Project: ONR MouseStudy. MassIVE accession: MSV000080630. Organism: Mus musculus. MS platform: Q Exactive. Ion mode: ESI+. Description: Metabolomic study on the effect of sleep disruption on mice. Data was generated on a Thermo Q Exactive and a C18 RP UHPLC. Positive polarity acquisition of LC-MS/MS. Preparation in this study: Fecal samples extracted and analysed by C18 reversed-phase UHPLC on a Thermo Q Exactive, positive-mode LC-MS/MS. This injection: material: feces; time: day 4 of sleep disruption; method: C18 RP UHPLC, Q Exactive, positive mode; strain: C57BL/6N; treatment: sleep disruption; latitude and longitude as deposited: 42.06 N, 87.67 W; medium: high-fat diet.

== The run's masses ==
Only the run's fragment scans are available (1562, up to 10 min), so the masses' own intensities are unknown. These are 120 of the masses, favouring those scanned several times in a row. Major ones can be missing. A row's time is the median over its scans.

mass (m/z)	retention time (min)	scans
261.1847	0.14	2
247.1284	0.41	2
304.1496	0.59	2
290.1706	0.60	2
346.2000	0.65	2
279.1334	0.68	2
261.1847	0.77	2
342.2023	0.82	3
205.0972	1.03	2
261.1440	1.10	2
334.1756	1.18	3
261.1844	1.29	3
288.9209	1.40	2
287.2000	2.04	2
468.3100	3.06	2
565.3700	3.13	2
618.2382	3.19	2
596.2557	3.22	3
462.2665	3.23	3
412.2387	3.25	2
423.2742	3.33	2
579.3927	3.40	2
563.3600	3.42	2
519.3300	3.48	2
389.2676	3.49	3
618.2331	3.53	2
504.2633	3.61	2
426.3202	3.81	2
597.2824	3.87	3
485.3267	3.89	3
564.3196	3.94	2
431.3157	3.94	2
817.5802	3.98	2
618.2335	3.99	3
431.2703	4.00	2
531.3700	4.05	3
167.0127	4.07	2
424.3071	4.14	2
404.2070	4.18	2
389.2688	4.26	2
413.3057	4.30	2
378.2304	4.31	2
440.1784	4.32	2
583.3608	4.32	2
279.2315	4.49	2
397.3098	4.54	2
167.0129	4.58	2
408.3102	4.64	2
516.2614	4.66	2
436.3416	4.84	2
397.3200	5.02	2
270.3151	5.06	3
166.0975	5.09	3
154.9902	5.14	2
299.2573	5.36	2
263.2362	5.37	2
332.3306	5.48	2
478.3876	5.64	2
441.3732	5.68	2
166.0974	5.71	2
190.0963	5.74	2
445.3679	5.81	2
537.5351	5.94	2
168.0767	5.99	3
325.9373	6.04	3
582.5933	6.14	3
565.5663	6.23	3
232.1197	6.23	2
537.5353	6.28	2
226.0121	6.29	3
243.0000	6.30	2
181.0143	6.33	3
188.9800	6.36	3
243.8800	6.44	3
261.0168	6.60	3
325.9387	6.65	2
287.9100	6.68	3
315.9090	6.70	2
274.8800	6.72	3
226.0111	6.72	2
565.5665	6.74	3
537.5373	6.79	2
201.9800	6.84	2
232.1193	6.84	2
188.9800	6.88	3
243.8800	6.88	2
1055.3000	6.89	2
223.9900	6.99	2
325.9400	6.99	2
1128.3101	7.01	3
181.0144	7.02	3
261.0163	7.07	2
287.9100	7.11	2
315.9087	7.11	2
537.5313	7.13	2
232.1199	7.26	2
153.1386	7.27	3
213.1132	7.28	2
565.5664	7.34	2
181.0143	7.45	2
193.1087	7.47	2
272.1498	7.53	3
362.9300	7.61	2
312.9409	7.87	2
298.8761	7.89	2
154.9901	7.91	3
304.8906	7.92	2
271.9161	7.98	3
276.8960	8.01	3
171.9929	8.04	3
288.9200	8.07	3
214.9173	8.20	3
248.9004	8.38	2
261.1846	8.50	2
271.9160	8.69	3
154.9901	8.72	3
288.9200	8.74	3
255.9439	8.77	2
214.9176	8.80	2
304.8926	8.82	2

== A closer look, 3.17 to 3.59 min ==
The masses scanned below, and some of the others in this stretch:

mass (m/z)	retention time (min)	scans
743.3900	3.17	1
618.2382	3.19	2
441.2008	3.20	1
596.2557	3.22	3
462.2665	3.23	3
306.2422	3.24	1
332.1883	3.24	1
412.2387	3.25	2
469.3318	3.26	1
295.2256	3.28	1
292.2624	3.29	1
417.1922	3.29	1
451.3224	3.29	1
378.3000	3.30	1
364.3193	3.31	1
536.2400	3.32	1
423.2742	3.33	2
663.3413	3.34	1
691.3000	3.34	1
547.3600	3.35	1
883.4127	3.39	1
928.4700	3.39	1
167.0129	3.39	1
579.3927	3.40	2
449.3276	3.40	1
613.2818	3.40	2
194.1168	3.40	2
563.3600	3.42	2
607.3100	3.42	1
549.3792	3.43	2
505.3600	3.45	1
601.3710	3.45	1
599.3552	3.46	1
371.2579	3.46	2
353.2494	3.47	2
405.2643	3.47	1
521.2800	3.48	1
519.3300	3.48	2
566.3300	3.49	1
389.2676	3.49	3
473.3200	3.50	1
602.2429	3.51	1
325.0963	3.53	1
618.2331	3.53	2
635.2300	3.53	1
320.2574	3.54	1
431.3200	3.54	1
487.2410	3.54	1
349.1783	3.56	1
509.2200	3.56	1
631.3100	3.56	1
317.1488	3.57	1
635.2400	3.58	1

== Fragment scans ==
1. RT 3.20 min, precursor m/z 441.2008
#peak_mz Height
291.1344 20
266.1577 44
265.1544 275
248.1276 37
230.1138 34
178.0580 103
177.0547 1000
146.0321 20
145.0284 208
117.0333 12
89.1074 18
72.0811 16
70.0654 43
Losses: C10H8O3 (a feruloyl unit) to 265.1544. Marker ions: 177.0547 feruloyl acylium. [M+H]+, C24H28N2O6, COc1cc(C=CC(=O)NCCCCNC(=O)C=Cc2ccc(O)c(OC)c2)ccc1O, Diferuloyl putrescine [level 2] No standard was run, so an isomer is possible. (Benzenoids / Phenols)

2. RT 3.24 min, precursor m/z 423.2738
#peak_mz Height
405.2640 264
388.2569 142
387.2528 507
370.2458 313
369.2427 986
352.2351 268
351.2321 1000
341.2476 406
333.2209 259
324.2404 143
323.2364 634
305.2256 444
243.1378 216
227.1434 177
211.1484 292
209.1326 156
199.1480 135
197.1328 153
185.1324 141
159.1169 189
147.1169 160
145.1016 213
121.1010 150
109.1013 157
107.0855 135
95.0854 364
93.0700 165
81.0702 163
Fragments: 387.2528 C24H35O4+, 369.2427 C24H33O3+, 351.2321 C24H31O2+, 323.2364 C23H31O+. Likely formula C24H38O6 ([M+H]+, ion C24H39O6+). Estimated probability 0.99. Class: Steroids and steroid derivatives.
Ranked candidates for C24H38O6 [M+H]+:
- CC(CCC(=O)O)C1CCC2C3C(=O)C(O)C4CC(O)CCC4(C)C3CC(O)C12C, p=9%
- CC(CCC(=O)O)C1CCC2C3C(O)CC4CC(O)CCC4(C)C3C(=O)C(O)C12C, p=8%
- none of these, p=83%

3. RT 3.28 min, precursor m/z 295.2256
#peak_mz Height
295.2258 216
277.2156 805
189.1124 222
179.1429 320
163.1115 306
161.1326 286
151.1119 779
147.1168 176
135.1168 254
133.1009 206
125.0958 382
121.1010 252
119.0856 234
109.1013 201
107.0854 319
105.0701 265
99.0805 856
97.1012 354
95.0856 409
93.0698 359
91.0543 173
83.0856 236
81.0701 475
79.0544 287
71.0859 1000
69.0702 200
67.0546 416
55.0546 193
Assigned ions: 277.2156 C18H29O2+, 99.0805 C6H11O+, 71.0859 C5H11+. Ion formula C18H31O3+; adduct and structure open. Estimated probability 1.00.

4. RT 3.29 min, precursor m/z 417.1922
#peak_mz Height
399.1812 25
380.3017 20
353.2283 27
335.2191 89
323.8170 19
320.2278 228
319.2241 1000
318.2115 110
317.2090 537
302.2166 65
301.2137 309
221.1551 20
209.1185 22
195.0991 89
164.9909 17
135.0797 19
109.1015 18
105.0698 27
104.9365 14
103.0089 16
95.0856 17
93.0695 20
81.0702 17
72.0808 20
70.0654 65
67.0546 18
Fragments: 335.2191 C18H32NaO4+, 319.2241 C18H32NaO3+, 195.0991 C9H16NaO3+. Tentative composition C18H34NaO7S+. Estimated probability 0.66.
Ranked candidates for C18H34O7S [M+Na]+:
- 8-(3-octyloxiran-2-yl)-8-sulfooctaneperoxoic acid, CCCCCCCCC1OC1C(CCCCCCC(=O)OO)S(=O)(=O)O, p=8%
- 9-(3-heptyloxiran-2-yl)-9-sulfononaneperoxoic acid, CCCCCCCC1OC1C(CCCCCCCC(=O)OO)S(=O)(=O)O, p=7%
- 10-hydroxy-11-(3-pentyloxiran-2-yl)-9-sulfoundecanoic acid, CCCCCC1OC1CC(O)C(CCCCCCCC(=O)O)S(=O)(=O)O, p=6%
- none of these, p=79%

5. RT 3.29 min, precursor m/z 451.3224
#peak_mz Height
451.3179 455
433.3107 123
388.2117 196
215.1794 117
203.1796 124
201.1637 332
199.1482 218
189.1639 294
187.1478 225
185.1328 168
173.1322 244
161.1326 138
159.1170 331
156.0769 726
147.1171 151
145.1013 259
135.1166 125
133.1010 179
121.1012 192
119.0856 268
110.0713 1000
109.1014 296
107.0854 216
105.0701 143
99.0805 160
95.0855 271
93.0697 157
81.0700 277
Precursor loses H2O to 433.3107. Peaks explained: 201.1637 C15H21+, 189.1639 C14H21+, 159.1170 C12H15+, 109.1014 C8H13+, 95.0855 C7H11+, 81.0700 C6H9+. Ion formula C30H43O3+; adduct and structure open. Estimated probability 1.00. Class: Prenol lipids.

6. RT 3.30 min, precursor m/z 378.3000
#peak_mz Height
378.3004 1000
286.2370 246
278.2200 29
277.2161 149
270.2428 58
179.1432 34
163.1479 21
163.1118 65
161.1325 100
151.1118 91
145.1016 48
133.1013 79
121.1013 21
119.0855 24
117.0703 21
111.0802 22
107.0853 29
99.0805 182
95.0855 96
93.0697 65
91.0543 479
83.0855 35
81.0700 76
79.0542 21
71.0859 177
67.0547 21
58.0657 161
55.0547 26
Ion formula C23H40NO3+; adduct and structure open. This scan alone may not settle the call. Estimated probability 0.98.

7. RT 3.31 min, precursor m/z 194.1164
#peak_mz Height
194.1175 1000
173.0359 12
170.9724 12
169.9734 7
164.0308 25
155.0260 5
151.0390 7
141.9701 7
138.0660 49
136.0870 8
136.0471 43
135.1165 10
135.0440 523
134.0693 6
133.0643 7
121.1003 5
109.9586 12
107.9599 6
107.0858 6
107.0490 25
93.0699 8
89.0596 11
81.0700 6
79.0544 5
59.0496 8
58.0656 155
Precursor loses C3H9N to 135.0440. Fragments: 135.0440 C8H7O2+, 58.0656 C3H8N+. Likely formula C11H16NO2 ([M]+, ion C11H16NO2+). Estimated probability 0.85.
Ranked candidates for C11H16NO2 [M]+:
- (4-carboxyphenyl)methyl-trimethylazanium, C[N+](C)(C)Cc1ccc(C(=O)O)cc1, p=56%
- (3-carboxyphenyl)methyl-trimethylazanium, C[N+](C)(C)Cc1cccc(C(=O)O)c1, p=6%
- none of these, p=38%

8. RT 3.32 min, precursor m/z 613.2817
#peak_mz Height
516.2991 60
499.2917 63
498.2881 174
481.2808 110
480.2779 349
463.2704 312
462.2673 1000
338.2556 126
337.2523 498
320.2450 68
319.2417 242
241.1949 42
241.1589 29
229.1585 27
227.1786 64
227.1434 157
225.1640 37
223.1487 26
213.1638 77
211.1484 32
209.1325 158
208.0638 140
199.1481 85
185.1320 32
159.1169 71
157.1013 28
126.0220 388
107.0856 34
Fragment formulas: 480.2779 C22H42NO10+, 462.2673 C22H40NO9+, 126.0220 C2H8NO3S+. Tentatively 3-Sulfocholyltaurine, CC(CCC(=O)NCCS(=O)(=O)O)C1CCC2C3C(O)CC4CC(OS(=O)(=O)O)CCC4(C)C3CC(O)C12C or a related isomer (C26H45NO10S2, [M+NH4]+). Estimated probability 0.52. Class: Steroids and steroid derivatives.
Ranked candidates for C26H45NO10S2 [M+NH4]+:
- 3-Sulfocholyltaurine, CC(CCC(=O)NCCS(=O)(=O)O)C1CCC2C3C(O)CC4CC(OS(=O)(=O)O)CCC4(C)C3CC(O)C12C, p=28%
- CC(CCC(=O)NCCS(=O)(=O)O)C1CCC2C3C(OS(=O)(=O)O)CC4CC(O)CCC4(C)C3CC(O)C12C, p=14%
- CC(CCC(=O)NCCS(=O)(=O)O)C1CCC2C3C(O)CC4CC(O)CCC4(C)C3CC(OS(=O)(=O)O)C12C (in silico), p=3%
- none of these, p=55%

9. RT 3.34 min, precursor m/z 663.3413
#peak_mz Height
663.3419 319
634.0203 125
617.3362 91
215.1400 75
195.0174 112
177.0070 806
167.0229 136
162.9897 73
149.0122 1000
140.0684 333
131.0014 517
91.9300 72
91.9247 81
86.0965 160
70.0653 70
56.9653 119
Small ions: 86.0965 C5H12N+, 70.0653 C4H8N+.

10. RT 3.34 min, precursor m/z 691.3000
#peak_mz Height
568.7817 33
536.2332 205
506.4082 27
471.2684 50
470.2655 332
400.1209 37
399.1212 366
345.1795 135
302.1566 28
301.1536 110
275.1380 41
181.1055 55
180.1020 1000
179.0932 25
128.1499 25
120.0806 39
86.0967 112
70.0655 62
Small ions: 86.0967 C5H12N+, 70.0655 C4H8N+.

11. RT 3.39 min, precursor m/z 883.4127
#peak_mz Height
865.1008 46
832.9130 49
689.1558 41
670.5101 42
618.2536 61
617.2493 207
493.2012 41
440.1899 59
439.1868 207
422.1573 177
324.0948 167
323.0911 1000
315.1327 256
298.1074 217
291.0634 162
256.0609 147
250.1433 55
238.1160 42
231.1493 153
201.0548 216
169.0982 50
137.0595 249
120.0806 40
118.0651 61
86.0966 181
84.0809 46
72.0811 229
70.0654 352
Small ions: 118.0651 C8H8N+, 86.0966 C5H12N+, 72.0811 C4H10N+, 70.0654 C4H8N+.

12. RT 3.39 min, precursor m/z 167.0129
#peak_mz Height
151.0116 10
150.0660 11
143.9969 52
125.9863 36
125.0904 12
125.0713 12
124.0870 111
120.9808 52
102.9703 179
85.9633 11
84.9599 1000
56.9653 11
Likely inorganic or metal-containing ion. Estimated probability 0.80.

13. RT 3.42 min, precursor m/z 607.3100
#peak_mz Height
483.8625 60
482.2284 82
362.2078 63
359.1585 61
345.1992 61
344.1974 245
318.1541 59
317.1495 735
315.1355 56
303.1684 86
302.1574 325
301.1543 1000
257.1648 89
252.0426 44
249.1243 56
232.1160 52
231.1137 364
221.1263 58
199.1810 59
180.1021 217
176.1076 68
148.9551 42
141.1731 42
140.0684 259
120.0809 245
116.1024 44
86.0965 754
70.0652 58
Likely formula C33H42N4O7 ([M+H]+, ion C33H43N4O7+). Estimated probability 0.79. Class: Tetrapyrroles and derivatives. This scan alone may not settle the call.

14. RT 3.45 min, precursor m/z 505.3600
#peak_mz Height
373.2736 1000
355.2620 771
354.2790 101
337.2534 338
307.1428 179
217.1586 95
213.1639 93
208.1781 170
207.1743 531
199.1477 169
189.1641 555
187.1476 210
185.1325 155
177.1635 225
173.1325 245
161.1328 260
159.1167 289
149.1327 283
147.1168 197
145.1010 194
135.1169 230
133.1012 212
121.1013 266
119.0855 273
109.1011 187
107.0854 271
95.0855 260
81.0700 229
Small ions: 159.1167 C12H15+, 149.1327 C11H17+, 121.1013 C9H13+, 119.0855 C9H11+, 107.0854 C8H11+.

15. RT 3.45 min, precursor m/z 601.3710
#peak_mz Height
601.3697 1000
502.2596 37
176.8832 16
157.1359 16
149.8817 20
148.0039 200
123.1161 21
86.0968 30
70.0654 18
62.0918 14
Small ions: 123.1161 C9H15+, 86.0968 C5H12N+, 70.0654 C4H8N+.

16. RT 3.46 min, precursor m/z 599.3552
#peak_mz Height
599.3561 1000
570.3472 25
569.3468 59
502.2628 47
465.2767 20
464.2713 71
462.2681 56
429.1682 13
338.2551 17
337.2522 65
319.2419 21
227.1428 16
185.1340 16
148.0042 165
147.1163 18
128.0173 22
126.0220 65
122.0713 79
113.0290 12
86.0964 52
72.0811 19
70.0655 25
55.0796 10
Precursor loses CH2O to 569.3468. Small ions: 147.1163 C11H15+, 86.0964 C5H12N+, 72.0811 C4H10N+, 70.0655 C4H8N+.

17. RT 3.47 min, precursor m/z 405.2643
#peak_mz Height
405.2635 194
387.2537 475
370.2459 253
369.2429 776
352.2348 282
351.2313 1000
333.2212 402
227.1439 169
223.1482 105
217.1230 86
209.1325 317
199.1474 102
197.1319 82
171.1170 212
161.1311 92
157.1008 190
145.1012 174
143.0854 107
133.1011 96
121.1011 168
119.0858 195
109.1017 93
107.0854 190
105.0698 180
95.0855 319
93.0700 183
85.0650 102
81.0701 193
Ion formula C24H37O5+; adduct and structure open. Estimated probability 1.00. Class: Steroids and steroid derivatives.

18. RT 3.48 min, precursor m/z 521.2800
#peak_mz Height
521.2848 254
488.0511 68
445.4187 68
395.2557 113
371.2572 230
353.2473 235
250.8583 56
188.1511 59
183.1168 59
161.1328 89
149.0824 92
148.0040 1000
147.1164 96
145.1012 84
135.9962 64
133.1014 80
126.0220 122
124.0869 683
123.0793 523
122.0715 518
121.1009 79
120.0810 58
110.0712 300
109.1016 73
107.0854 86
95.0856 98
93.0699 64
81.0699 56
Small ions: 161.1328 C12H17+, 147.1164 C11H15+, 145.1012 C11H13+, 107.0854 C8H11+, 95.0856 C7H11+.

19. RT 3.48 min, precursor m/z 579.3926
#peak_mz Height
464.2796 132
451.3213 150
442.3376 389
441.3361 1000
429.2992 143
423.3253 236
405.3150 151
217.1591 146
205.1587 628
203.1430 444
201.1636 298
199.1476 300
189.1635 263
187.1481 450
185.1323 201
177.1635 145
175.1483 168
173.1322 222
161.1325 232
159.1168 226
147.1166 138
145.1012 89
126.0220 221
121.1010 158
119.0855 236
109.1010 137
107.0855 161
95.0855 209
Small ions: 173.1322 C13H17+, 161.1325 C12H17+, 159.1168 C12H15+, 119.0855 C9H11+, 95.0855 C7H11+.

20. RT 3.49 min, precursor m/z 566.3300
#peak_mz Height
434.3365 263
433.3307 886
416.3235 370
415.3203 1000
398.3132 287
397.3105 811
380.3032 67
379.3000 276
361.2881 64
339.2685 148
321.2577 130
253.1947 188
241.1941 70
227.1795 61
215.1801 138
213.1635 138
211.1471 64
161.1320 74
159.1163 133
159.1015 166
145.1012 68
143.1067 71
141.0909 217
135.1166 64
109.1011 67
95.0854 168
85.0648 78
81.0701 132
Small ions: 161.1320 C12H17+, 159.1163 C12H15+, 145.1012 C11H13+, 95.0854 C7H11+, 81.0701 C6H9+.

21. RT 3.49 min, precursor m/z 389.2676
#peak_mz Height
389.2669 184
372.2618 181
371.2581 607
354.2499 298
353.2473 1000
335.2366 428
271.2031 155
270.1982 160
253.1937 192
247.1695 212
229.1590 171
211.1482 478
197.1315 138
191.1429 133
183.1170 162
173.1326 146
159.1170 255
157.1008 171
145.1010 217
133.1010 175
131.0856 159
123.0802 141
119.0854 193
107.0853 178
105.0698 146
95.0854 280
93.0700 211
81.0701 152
Fragments: 371.2581 C24H35O3+, 353.2473 C24H33O2+, 211.1482 C16H19+. Ion formula C24H37O4+; adduct and structure open. Estimated probability 1.00. Class: Steroids and steroid derivatives.

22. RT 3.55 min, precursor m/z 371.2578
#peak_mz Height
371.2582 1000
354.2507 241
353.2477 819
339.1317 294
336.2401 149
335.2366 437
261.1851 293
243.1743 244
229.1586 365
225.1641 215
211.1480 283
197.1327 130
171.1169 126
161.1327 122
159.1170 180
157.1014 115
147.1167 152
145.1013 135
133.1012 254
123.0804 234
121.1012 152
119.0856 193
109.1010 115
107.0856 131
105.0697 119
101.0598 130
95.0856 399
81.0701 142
Fragments: 353.2477 C24H33O2+, 335.2366 C24H31O+, 95.0856 C7H11+. Ion formula C24H35O3+; adduct and structure open. Estimated probability 1.00. Class: Steroids and steroid derivatives.

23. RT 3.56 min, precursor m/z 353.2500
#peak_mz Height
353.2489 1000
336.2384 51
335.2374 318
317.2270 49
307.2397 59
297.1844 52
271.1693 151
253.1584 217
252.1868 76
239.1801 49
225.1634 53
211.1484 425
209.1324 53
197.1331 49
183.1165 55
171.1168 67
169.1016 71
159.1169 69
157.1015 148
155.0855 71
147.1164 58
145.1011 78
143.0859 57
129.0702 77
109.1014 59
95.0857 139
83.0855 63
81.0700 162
Fragments: 335.2374 C24H31O+, 211.1484 C16H19+. Ion formula C24H33O2+; adduct and structure open. Estimated probability 0.94. Class: Steroids and steroid derivatives.
Ranked candidates for C24H36O4 [M+H-2H2O]+:
- CC(CCC(=O)O)C1CCC2=C3CCC4CC(O)CCC4(C)C3=CC(O)C21C (in silico), p=6%
- CC(C=CC(=O)O)C1CCC2C3C(=O)CC4CC(O)CCC4(C)C3CCC12C, p=4%
- none of these, p=90%

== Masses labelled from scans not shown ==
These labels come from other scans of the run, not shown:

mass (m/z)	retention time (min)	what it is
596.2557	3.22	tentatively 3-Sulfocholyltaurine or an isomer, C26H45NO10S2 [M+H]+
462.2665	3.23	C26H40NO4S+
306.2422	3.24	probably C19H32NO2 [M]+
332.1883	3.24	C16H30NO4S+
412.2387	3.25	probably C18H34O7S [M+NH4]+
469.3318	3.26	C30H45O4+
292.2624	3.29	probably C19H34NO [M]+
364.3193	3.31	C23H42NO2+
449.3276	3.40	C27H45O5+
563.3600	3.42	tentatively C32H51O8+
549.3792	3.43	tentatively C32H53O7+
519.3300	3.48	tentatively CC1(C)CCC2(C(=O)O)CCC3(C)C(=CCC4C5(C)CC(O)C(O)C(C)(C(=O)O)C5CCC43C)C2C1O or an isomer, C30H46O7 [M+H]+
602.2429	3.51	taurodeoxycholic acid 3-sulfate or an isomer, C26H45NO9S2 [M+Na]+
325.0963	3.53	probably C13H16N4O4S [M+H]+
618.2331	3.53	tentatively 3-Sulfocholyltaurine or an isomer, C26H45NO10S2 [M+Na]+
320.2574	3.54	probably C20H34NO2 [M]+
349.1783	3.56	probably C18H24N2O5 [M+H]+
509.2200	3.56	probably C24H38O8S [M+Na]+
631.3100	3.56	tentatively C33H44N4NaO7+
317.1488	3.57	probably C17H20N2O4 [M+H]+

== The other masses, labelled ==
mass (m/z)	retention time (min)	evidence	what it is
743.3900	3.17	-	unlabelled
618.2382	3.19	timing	probably [M+Na]+ of the molecule that gives 596.2557 (tentatively 3-Sulfocholyltaurine or an isomer)
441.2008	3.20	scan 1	putatively Diferuloyl putrescine, C24H28N2O6 [M+H]+
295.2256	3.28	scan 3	C18H31O3+
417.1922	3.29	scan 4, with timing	probably [M+Na]+ of the molecule that gives 412.2387 (C18H34O7S)
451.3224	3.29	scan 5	C30H43O3+
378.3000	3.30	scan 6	probably C23H40NO3+
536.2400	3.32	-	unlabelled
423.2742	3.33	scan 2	probably C24H38O6 [M+H]+
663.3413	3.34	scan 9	unlabelled
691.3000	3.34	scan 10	unlabelled
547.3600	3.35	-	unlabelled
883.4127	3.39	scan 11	unlabelled
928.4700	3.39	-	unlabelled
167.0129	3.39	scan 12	probably an inorganic or metal-containing ion
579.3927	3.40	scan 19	unlabelled
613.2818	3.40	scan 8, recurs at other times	tentatively 3-Sulfocholyltaurine or an isomer, C26H45NO10S2 [M+NH4]+ (perhaps background, or a peak's tail)
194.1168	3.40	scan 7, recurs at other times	probably C11H16NO2 [M]+ (perhaps background, or a peak's tail)
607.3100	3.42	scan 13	probably C33H42N4O7 [M+H]+
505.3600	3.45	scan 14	unlabelled
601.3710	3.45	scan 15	unlabelled
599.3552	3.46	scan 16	unlabelled
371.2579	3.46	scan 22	C24H35O3+
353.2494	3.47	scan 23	C24H33O2+
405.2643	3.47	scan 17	C24H37O5+
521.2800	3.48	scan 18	unlabelled
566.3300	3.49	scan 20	unlabelled
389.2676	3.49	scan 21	C24H37O4+
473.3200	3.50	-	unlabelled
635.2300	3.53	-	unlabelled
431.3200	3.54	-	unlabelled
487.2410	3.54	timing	probably [M+H]+ of the molecule that gives 509.2200 (C24H38O8S)
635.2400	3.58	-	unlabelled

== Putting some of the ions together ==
- At 3.22 min, 2 masses probably come from one molecule, tentatively 3-Sulfocholyltaurine or an isomer (C26H45NO10S2): 596.2557 [M+H]+ and 618.2382 [M+Na]+.
- At 3.25 min, 2 masses probably come from one molecule, C18H34O7S: 412.2387 [M+NH4]+ and 417.1922 [M+Na]+.
- At 3.56 min, 2 masses probably come from one molecule, C24H38O8S: 509.2200 [M+Na]+ and 487.2410 [M+H]+.